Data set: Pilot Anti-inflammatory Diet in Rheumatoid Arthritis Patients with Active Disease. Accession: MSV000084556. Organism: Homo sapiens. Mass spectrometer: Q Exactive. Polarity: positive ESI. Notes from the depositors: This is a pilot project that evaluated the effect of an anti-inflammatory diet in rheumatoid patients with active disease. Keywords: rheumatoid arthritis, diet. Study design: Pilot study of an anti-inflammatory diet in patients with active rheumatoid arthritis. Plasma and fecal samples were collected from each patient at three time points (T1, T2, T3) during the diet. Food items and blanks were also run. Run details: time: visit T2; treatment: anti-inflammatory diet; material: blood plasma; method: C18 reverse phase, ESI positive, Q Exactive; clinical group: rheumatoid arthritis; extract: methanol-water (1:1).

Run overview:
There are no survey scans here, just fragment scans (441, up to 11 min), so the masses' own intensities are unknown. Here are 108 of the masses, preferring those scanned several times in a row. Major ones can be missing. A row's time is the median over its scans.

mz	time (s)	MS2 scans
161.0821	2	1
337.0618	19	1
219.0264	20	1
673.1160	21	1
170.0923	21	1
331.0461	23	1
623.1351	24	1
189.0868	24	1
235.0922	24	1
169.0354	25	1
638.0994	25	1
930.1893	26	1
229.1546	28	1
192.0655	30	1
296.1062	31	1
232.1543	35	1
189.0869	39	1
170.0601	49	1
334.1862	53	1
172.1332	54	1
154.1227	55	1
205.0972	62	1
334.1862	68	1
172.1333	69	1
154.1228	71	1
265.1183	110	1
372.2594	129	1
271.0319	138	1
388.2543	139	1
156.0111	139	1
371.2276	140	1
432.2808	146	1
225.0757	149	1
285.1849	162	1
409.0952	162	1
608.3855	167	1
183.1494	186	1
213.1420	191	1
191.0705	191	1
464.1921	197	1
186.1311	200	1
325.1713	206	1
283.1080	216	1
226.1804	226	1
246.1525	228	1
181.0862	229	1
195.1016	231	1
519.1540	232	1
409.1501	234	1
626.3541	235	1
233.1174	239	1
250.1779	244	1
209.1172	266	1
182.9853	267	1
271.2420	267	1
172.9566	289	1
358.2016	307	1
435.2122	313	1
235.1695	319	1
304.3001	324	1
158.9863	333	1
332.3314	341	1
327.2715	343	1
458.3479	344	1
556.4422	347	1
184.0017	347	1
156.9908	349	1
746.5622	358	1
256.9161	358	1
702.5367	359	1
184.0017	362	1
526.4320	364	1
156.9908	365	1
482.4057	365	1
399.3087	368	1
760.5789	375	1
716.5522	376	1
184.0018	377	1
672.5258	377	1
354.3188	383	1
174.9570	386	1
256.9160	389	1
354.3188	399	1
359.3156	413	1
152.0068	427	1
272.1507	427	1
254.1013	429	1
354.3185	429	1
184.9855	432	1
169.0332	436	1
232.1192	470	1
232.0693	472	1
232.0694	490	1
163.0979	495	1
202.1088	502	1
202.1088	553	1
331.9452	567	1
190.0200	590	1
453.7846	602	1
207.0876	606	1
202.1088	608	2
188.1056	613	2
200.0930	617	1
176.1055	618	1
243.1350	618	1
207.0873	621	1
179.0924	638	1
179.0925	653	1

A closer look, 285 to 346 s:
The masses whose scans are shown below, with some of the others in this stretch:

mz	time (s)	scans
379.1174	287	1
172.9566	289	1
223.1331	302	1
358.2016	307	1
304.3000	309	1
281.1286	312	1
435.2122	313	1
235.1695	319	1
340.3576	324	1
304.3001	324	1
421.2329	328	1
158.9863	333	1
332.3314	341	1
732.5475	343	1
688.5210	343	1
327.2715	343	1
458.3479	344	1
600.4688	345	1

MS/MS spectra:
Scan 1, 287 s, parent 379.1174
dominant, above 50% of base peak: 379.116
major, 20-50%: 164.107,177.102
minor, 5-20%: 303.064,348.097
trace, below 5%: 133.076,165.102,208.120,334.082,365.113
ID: [M+H]+ of C17H19ClN4O4, probably Cc1cc(N(CCO)CCO)ccc1N=Nc1ccc([N+](=O)[O-])cc1Cl. Class: Benzene and substituted derivatives.
Candidates for C17H19ClN4O4 [M+H]+, with the chance of each: Cc1cc(N(CCO)CCO)ccc1N=Nc1ccc([N+](=O)[O-])cc1Cl: 0.79; Cc1cc(N(CCO)CCO)ccc1N=Nc1ccc(Cl)cc1[N+](=O)[O-]: 0.04; not listed: 0.17
Peaks: 133.076 = C8H9N2+; 164.107 = C10H14NO+; 165.102 = C9H13N2O+; 177.102 = C10H13N2O+; 208.120 = C11H16N2O2+•; 303.064 = C14H12ClN4O2+ loss of C3H8O2; 334.082 = C15H15ClN4O3+•; 379.116 = C17H20ClN4O4+ (precursor)

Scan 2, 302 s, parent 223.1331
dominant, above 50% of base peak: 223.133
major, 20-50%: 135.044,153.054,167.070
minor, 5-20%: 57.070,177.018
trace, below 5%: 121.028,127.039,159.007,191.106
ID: C13H19O3+; most likely C13H18O3 as [M+H]+. No structure assigned.
Peaks: 57.070 = C4H9+; 121.028 = C7H5O2+; 127.039 = C6H7O3+ loss of C7H12; 135.044 = C8H7O2+ loss of C5H12O; 153.054 = C8H9O3+ loss of C5H10; 167.070 = C9H11O3+ loss of C4H8; 191.106 = C12H15O2+ loss of CH4O; 223.133 = C13H19O3+ (precursor)

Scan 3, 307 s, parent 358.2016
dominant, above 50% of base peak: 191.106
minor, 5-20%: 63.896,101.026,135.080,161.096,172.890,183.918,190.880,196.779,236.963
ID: Ion formula probably C21H28NO4+. This ion alone may not settle the call.
Peaks: 135.080 = C9H11O+; 161.096 = C11H13O+; 191.106 = C12H15O2+

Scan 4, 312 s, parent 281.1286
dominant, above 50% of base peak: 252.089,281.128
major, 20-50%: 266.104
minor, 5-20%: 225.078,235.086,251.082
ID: [M+H]+ of C17H16N2O2; best candidate, uncertain: 1-(ethylamino)-4-(methylamino)anthracene-9,10-dione, CCNc1ccc(NC)c2c1C(=O)c1ccccc1C2=O. Class: Anthracenes.
Candidates for C17H16N2O2 [M+H]+, with the chance of each: 1-(ethylamino)-4-(methylamino)anthracene-9,10-dione, CCNc1ccc(NC)c2c1C(=O)c1ccccc1C2=O: 0.67; 1-amino-4-(ethylamino)-2-methylanthracene-9,10-dione, CCNc1cc(C)c(N)c2c1C(=O)c1ccccc1C2=O: 0.04; not listed: 0.29
Peaks: 235.086 = C15H11N2O+ loss of C2H6O; 251.082 = C15H11N2O2+ loss of C2H6; 252.089 = C15H12N2O2+•; 266.104 = C16H14N2O2+•; 281.128 = C17H17N2O2+ (precursor)

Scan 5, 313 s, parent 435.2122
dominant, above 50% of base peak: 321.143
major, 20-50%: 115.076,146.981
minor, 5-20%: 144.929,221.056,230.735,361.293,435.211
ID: C18H37NaO8P+; most likely C18H37O8P as [M+Na]+. No structure assigned.

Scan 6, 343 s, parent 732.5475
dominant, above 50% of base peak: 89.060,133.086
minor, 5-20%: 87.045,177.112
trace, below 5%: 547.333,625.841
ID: [M+NH4]+ of C36H74O13; a weak lead is CCCCCCCCCCCCOCCOCCOCCOCCOCCOCCOCCOCCOCCOCCOCCOCCO or something close to it. Class: Organooxygen compounds.
Peaks: 87.045 = C4H7O2+; 89.060 = C4H9O2+; 133.086 = C6H13O3+; 177.112 = C8H17O4+; 547.333 = C24H51O13+

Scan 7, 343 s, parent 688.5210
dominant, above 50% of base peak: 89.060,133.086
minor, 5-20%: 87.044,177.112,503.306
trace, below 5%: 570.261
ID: C34H74NO12+; most likely C34H70O12 as [M+NH4]+. No structure assigned. Class: Organooxygen compounds.
Candidates for C34H70O12 [M+NH4]+, with the chance of each: CCCCCCCCCCCCOCCOCCOCCOCCOCCOCCOCCOCCOCCOCCOCCO: 0.36; CCCCCCCCCCC(C)OCCOCCOCCOCCOCCOCCOCCOCCOCCOCCOCCO (in silico): 0.04; not listed: 0.60
Peaks: 87.044 = C4H7O2+; 89.060 = C4H9O2+; 133.086 = C6H13O3+; 177.112 = C8H17O4+; 503.306 = C22H47O12+

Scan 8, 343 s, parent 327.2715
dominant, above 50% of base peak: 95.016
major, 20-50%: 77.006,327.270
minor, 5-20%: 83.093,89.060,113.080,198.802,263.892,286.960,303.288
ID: Small ions: 89.060 C4H9O2+.

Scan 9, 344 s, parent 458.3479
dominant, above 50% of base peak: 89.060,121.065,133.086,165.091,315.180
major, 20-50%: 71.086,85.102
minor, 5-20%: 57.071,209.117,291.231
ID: C25H48NO6+; most likely C25H44O6 as [M+NH4]+. No structure assigned. Class: Benzene and substituted derivatives.
Candidates for C25H44O6 [M+NH4]+, with the chance of each: CCCCCCC(C)(C)c1ccc(OCCOCCOCCOCCOCCO)cc1: 0.28; CCCCCCCCCc1ccc(OCCOCCOCCOCCOCCO)cc1: 0.14; not listed: 0.58
Peaks: 57.071 = C4H9+; 71.086 = C5H11+; 85.102 = C6H13+; 121.065 = C8H9O+; 165.091 = C10H13O2+; 209.117 = C12H17O3+; 315.180 = C16H27O6+

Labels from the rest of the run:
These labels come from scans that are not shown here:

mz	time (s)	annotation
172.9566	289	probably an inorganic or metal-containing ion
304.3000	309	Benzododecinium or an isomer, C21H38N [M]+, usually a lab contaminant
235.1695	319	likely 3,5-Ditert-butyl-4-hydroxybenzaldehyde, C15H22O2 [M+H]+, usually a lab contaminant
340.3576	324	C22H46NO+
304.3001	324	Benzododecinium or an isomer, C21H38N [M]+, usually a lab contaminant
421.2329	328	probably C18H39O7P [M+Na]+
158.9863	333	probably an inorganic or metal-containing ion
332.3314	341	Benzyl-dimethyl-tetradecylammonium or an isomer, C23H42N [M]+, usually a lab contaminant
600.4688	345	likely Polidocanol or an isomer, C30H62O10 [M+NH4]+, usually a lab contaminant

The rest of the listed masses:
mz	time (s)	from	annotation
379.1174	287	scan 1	likely Cc1cc(N(CCO)CCO)ccc1N=Nc1ccc([N+](=O)[O-])cc1Cl, C17H19ClN4O4 [M+H]+
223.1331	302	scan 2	probably C13H18O3 [M+H]+
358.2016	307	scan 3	tentatively C21H28NO4+
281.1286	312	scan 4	tentatively 1-(ethylamino)-4-(methylamino)anthracene-9,10-dione, C17H16N2O2 [M+H]+
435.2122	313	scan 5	probably C18H37O8P [M+Na]+
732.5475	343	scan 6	tentatively CCCCCCCCCCCCOCCOCCOCCOCCOCCOCCOCCOCCOCCOCCOCCOCCO or an isomer, C36H74O13 [M+NH4]+, usually a lab contaminant
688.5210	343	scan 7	probably C34H70O12 [M+NH4]+
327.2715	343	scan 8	unknown
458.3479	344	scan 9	probably C25H44O6 [M+NH4]+